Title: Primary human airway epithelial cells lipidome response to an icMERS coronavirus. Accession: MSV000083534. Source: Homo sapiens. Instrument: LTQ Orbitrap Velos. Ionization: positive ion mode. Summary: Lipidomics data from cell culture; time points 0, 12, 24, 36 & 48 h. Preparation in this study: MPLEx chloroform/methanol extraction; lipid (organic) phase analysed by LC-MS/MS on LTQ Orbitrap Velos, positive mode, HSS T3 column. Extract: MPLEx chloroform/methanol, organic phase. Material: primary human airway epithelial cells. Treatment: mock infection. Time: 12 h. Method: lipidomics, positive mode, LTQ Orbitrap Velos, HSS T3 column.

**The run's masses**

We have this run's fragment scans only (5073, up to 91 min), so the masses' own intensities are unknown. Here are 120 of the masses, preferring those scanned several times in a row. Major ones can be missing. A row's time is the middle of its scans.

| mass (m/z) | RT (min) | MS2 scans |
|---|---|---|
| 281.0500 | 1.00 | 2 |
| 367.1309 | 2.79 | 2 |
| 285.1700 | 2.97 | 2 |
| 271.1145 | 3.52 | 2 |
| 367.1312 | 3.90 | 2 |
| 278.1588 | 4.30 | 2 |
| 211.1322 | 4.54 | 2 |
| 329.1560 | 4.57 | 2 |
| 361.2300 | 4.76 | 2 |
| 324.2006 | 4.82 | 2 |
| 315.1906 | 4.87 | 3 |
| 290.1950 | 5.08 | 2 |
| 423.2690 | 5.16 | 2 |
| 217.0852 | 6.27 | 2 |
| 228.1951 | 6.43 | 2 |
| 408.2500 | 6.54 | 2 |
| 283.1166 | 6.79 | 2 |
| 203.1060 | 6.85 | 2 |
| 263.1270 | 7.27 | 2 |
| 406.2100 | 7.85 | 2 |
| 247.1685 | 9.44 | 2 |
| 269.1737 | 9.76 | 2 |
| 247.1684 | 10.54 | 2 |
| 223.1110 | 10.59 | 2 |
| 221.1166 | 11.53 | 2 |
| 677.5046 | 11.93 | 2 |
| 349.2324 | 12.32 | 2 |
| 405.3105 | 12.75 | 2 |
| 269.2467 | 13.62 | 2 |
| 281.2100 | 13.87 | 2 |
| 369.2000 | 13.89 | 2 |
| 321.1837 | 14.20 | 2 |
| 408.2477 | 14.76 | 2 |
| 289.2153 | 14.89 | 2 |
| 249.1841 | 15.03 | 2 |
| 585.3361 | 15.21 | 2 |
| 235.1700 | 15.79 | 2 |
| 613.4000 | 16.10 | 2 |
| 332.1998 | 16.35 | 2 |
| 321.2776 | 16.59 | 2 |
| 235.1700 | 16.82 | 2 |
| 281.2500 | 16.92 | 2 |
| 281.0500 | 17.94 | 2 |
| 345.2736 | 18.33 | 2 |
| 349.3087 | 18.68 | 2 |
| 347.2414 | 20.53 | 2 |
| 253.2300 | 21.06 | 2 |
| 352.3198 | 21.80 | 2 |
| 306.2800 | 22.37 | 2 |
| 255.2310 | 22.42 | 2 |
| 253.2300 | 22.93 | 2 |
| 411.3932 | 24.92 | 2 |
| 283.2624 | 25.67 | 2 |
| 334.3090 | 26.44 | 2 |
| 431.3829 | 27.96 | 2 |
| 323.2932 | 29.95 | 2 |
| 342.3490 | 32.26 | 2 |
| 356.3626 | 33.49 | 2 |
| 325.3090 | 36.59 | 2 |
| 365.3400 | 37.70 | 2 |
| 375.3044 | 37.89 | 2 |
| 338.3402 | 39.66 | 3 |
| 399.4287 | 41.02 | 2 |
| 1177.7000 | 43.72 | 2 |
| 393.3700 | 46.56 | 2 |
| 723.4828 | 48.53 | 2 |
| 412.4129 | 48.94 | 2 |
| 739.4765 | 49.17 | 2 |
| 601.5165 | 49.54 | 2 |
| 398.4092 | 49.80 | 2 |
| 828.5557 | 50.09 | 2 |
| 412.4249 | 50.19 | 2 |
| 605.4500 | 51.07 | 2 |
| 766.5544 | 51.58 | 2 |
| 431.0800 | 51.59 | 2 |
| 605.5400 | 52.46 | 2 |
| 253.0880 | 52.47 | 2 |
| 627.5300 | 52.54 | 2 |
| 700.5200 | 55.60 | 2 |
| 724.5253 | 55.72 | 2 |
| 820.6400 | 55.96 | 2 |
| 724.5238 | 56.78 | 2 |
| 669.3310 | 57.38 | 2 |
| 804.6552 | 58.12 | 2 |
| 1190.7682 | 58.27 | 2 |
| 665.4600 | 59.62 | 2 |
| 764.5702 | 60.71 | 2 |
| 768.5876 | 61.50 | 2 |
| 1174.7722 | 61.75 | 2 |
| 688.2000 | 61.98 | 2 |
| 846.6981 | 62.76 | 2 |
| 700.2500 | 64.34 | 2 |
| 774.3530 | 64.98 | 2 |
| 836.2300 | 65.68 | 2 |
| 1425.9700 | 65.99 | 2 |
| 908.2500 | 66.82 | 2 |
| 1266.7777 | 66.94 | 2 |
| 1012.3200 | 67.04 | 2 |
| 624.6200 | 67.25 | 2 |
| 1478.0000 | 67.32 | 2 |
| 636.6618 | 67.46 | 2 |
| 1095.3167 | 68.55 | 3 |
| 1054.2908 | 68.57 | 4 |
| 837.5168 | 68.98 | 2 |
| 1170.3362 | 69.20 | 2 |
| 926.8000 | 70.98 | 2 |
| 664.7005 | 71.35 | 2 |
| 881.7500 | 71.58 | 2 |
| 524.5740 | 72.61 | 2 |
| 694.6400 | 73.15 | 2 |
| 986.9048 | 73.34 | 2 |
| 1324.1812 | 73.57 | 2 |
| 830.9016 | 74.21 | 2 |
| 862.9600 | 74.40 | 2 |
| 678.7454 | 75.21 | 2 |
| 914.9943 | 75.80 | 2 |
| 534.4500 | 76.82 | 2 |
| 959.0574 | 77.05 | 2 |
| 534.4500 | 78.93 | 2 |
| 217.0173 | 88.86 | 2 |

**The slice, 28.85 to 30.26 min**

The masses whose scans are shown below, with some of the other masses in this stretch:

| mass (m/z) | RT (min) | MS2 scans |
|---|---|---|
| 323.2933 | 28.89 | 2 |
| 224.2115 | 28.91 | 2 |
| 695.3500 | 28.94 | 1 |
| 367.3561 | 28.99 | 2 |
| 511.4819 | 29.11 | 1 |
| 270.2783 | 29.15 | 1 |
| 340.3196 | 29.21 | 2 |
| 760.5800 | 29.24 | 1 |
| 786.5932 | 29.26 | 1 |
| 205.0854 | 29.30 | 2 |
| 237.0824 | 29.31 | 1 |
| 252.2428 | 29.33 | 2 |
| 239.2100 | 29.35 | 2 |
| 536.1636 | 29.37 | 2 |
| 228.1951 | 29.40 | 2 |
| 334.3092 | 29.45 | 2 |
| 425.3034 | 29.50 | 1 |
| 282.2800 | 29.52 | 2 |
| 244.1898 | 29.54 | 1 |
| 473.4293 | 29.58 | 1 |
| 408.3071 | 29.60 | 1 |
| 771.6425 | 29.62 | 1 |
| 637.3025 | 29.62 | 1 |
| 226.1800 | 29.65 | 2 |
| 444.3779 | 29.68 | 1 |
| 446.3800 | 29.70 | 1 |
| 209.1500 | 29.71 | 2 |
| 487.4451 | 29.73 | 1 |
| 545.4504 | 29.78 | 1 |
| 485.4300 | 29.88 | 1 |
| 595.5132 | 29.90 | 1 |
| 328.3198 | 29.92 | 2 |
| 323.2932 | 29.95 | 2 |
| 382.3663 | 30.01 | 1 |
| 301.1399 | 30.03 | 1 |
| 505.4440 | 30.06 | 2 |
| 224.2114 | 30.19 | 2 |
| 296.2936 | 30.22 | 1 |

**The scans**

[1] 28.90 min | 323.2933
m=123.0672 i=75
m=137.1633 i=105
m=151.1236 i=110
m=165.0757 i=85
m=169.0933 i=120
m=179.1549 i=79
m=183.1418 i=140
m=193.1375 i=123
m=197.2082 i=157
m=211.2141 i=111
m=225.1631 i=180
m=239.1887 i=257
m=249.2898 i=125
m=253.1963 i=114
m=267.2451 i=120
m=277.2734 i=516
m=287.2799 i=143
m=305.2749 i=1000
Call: Ion formula C21H39O2+; adduct and structure open. A better scan would help confirm this. Much of the strong signal is not assigned to this ion.

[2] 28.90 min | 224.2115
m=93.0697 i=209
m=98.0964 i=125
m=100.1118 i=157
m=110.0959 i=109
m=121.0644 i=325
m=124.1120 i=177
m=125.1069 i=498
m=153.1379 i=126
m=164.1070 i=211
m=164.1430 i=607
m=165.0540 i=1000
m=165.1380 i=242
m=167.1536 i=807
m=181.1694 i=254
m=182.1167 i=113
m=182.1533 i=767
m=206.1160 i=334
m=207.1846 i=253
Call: Ion formula probably C13H26N3+. This spectrum alone may not be enough to confirm it. Confidence 0.79.
Peaks: 93.0697 C7H9+; 98.0964 C6H12N+; 100.1118 C6H14N+; 110.0959 C7H12N+; 124.1120 C8H14N+; 125.1069 C7H13N2+ (loss of C6H13N); 153.1379 C9H17N2+ (loss of C4H9N); 164.1430 C11H18N+ (loss of C2H8N2); 165.1380 C10H17N2+ (loss of C3H9N); 167.1536 C10H19N2+ (loss of C3H7N); 181.1694 C11H21N2+ (loss of C2H5N); 207.1846 C13H23N2+ (loss of NH3)

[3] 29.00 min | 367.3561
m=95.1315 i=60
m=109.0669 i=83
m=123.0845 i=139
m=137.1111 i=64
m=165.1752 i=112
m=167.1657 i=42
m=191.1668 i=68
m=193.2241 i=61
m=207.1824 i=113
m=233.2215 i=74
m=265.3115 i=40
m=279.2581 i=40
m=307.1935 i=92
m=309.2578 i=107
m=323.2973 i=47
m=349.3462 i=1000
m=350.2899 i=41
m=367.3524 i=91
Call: Likely the lipid FA 24:1 (C24H46O2, [M+H]+). Confidence 0.89.
Peaks: 349.3462 C24H45O+ (loss of H2O); 367.3524 precursor

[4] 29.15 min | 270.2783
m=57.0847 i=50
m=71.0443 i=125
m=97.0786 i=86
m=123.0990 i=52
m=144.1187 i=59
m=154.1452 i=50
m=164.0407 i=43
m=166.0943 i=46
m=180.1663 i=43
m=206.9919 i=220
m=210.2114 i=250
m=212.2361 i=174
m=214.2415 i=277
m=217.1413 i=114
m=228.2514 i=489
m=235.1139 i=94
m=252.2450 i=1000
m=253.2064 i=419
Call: Ion formula probably C17H36NO+.

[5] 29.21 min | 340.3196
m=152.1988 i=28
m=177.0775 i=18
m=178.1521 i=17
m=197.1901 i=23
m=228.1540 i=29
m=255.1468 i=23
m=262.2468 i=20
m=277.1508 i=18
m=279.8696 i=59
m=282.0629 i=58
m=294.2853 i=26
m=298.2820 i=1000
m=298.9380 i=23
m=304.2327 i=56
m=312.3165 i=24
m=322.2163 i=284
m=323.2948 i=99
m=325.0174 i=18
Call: Ion formula probably C21H42NO2+. Much of the strong signal is not assigned to this ion.

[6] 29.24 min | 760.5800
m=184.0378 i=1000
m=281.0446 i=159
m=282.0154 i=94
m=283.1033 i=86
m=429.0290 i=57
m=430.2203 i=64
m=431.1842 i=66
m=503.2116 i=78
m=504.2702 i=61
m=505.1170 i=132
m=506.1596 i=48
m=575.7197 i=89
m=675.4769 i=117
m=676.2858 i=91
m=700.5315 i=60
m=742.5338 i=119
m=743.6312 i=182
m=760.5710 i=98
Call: Ion formula probably C42H83NO8P+.

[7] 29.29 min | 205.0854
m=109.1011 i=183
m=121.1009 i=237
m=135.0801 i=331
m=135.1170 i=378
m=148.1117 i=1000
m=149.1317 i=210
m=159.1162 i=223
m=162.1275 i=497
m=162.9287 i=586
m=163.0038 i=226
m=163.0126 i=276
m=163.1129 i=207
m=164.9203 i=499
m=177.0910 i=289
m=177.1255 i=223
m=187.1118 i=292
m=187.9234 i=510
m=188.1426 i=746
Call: Ion formula probably C12H13O3+. This spectrum alone may not be enough to confirm it.

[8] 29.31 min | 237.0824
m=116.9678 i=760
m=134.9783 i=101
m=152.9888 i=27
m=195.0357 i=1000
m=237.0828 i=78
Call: Likely inorganic or metal-containing ion. Confidence 0.93.

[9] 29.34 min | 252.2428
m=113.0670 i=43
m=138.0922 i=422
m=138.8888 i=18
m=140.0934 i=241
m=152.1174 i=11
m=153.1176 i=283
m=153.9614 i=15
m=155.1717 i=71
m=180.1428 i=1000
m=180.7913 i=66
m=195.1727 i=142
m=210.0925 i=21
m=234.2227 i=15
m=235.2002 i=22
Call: Ion formula C15H30N3+; adduct and structure open. A better scan would help confirm this. Much of the strong signal is not assigned to this ion.

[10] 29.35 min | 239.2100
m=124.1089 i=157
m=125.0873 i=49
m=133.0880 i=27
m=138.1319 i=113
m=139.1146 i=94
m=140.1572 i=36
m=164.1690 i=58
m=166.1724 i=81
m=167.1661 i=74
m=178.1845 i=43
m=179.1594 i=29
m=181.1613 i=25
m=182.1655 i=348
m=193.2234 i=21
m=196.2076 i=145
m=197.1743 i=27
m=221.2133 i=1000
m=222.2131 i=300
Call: Ion formula C14H27N2O+; adduct and structure open. A better scan would help confirm this. Much of the strong signal is not assigned to this ion.

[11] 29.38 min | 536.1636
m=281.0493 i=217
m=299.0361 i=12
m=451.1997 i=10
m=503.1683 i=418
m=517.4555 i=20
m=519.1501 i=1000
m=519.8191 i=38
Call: Likely siloxane background ion. A better scan would help confirm this. Confidence 0.93.

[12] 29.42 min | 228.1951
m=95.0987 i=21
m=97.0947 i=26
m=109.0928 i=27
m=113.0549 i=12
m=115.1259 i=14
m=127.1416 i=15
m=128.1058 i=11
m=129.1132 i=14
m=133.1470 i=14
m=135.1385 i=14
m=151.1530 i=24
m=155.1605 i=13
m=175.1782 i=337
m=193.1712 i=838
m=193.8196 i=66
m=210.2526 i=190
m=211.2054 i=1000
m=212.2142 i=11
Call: Ion formula C13H26NO2+; adduct and structure open. A better scan would help confirm this. Much of the strong signal is not assigned to this ion.

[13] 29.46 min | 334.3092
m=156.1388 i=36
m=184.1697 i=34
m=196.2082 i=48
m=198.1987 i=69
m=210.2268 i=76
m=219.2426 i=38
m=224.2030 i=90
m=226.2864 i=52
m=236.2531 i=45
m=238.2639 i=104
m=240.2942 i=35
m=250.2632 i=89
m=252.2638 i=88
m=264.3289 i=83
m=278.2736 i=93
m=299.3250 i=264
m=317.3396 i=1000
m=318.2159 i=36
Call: Ion formula probably C22H40NO+. Much of the strong signal is not assigned to this ion.

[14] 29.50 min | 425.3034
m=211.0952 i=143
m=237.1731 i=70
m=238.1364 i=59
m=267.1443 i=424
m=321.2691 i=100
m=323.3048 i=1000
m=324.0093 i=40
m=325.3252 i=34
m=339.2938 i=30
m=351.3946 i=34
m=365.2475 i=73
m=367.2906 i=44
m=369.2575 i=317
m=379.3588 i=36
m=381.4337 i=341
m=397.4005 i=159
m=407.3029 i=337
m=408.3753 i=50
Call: Ion formula probably C28H41O3+. A better scan would help confirm this. Much of the strong signal is not assigned to this ion.

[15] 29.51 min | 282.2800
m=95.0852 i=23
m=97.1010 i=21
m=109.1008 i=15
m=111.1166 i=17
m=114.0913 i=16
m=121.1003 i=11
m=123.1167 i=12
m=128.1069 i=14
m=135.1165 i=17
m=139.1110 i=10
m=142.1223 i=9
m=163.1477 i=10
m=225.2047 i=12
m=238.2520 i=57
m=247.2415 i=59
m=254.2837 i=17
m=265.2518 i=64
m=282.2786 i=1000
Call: A weak lead: FA 18:1 amide, C18H35NO, [M+H]+. Confidence 0.53.
Peaks: 95.0852 C7H11+; 97.1010 C7H13+; 109.1008 C8H13+; 111.1166 C8H15+; 114.0913 C6H12NO+; 121.1003 C9H13+; 123.1167 C9H15+; 128.1069 C7H14NO+; 135.1165 C10H15+; 139.1110 C9H15O+; 142.1223 C8H16NO+; 238.2520 C16H32N+ (loss of C2H4O); 247.2415 C18H31+ (loss of H2O + NH3); 254.2837 C17H36N+ (loss of CO); 265.2518 C18H33O+ (loss of NH3); 282.2786 precursor

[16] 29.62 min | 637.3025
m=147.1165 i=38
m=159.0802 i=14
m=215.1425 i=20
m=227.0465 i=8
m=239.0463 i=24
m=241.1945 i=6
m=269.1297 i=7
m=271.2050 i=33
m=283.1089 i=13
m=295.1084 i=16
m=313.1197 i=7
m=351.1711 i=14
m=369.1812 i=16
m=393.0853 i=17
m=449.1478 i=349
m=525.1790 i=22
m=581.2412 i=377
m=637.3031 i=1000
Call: Ion formula probably C33H51O8P2+. Confidence 0.61.
Peaks: 147.1165 C11H15+; 215.1425 C15H19O+; 239.0463 C11H12O4P+; 271.2050 C19H27O+; 295.1084 C15H20O4P+; 369.1812 C19H30O5P+; 393.0853 C15H23O8P2+; 449.1478 C19H31O8P2+; 525.1790 C25H35O8P2+; 581.2412 C29H43O8P2+ (loss of C4H8); 637.3031 precursor
Possible structures for C33H50O8P2 [M+H]+ (probability): CC(C)(C)c1ccc(OP2(=O)OCC3(CO2)COP(=O)(Oc2ccc(C(C)(C)C)cc2C(C)(C)C)OC3)c(C(C)(C)C)c1, p=0.41; something else, p=0.59

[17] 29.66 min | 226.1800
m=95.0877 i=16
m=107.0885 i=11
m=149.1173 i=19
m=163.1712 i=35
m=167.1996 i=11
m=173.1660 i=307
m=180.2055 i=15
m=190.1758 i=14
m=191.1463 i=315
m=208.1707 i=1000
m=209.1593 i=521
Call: Ion formula C13H24NO2+; adduct and structure open. A better scan would help confirm this.

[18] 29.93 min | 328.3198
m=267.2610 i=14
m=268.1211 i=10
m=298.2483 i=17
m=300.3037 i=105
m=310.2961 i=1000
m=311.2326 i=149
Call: Ion formula C20H42NO2+; adduct and structure open. Much of the strong signal is not assigned to this ion.

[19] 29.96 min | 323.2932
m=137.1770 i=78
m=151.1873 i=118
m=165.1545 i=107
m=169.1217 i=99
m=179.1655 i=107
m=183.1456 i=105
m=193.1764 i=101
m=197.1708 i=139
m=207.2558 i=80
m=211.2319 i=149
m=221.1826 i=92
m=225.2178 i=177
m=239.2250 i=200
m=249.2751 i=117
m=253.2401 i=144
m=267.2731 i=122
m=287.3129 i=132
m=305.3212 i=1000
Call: Ion formula C21H39O2+; adduct and structure open. A better scan would help confirm this. Much of the strong signal is not assigned to this ion.

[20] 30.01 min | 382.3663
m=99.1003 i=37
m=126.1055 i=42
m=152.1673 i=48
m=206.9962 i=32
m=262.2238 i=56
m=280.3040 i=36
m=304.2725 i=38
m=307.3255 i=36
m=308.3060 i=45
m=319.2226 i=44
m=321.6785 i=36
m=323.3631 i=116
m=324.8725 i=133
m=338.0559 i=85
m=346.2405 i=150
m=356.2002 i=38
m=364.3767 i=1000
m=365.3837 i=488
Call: Ion formula probably C24H48NO2+. A better scan would help confirm this.

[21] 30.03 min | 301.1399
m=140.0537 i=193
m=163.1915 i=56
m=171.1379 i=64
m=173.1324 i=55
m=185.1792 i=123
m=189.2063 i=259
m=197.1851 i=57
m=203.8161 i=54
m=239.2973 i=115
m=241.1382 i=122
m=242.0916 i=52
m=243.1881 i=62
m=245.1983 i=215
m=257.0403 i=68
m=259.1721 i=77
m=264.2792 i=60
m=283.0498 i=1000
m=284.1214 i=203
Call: Low-mass fragments fit 173.1324 C13H17+, 171.1379 C10H19O2+.

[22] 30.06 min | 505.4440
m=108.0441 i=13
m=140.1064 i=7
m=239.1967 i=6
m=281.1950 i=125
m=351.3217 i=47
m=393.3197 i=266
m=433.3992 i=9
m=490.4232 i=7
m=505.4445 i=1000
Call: Tentative formulas, best first: C29H61O6+, score 0.43.

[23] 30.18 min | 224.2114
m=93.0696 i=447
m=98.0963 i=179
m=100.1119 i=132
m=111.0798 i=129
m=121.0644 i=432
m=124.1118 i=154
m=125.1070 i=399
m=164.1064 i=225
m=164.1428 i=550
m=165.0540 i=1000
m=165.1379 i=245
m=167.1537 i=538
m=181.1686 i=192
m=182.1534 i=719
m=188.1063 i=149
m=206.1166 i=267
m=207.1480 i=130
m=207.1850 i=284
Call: Ion formula probably C13H26N3+. This spectrum alone may not be enough to confirm it.

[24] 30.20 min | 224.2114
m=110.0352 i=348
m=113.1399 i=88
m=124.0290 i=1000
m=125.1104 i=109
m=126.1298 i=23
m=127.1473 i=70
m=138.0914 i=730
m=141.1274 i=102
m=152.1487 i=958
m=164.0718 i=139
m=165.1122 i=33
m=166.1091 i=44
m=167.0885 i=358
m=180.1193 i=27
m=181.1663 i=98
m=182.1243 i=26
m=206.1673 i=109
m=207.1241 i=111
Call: Low-mass fragments fit 127.1473 C9H19+.

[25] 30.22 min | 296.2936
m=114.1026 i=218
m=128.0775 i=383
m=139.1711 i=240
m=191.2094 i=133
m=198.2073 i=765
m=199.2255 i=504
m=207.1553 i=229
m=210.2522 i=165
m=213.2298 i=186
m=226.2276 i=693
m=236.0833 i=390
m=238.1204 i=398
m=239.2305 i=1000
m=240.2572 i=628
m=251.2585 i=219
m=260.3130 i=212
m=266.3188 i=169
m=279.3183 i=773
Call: Ion formula probably C19H38NO+. Much of the strong signal is not assigned to this ion.

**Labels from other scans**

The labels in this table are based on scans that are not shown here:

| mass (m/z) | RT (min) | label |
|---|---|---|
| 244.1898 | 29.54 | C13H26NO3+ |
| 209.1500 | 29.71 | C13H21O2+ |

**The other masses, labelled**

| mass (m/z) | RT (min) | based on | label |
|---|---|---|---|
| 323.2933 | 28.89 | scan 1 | probably C21H39O2+ (the spectrum may be mixed) |
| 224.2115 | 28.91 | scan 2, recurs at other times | tentatively C13H26N3+ (perhaps background, or a peak's tail) |
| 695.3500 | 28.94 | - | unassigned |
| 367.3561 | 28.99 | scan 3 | likely FA 24:1, C24H46O2 [M+H]+ |
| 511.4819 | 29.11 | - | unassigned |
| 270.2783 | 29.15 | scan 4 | tentatively C17H36NO+ |
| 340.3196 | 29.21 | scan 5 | tentatively C21H42NO2+ (the spectrum may be mixed) |
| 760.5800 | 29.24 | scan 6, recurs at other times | tentatively C42H83NO8P+ (perhaps background, or a peak's tail) |
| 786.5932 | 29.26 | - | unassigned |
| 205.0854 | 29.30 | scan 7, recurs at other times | tentatively C12H13O3+ (perhaps background, or a peak's tail) |
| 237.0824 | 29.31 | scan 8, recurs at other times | probably an inorganic or metal-containing ion (perhaps background, or a peak's tail) |
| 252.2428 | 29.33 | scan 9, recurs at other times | probably C15H30N3+ (the spectrum may be mixed) (perhaps background, or a peak's tail) |
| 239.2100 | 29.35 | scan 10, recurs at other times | probably C14H27N2O+ (the spectrum may be mixed) (perhaps background, or a peak's tail) |
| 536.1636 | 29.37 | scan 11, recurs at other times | probably a siloxane background ion (perhaps background, or a peak's tail) |
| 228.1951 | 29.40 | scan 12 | probably C13H26NO2+ (the spectrum may be mixed) |
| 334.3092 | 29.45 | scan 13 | tentatively C22H40NO+ (the spectrum may be mixed) |
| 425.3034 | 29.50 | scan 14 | tentatively C28H41O3+ (the spectrum may be mixed) |
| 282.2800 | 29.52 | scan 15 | tentatively FA 18:1 amide, C18H35NO [M+H]+, usually a lab contaminant |
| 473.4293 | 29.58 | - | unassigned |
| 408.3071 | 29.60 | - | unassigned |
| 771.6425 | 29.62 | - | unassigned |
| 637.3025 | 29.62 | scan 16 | tentatively C33H51O8P2+ |
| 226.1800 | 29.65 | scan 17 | probably C13H24NO2+ |
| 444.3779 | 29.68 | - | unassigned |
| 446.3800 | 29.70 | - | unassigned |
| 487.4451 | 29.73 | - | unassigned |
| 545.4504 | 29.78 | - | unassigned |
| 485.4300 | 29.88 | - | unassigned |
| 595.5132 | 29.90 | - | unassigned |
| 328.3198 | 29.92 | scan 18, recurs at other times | probably C20H42NO2+ (the spectrum may be mixed) (perhaps background, or a peak's tail) |
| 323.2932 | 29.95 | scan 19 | probably C21H39O2+ (the spectrum may be mixed) |
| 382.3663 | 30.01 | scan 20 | tentatively C24H48NO2+ |
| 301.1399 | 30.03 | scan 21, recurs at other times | unassigned (perhaps background, or a peak's tail) |
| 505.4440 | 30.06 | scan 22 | unassigned |
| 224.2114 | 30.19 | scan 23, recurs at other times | tentatively C13H26N3+ (perhaps background, or a peak's tail) |
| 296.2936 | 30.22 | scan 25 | tentatively C19H38NO+ (the spectrum may be mixed) |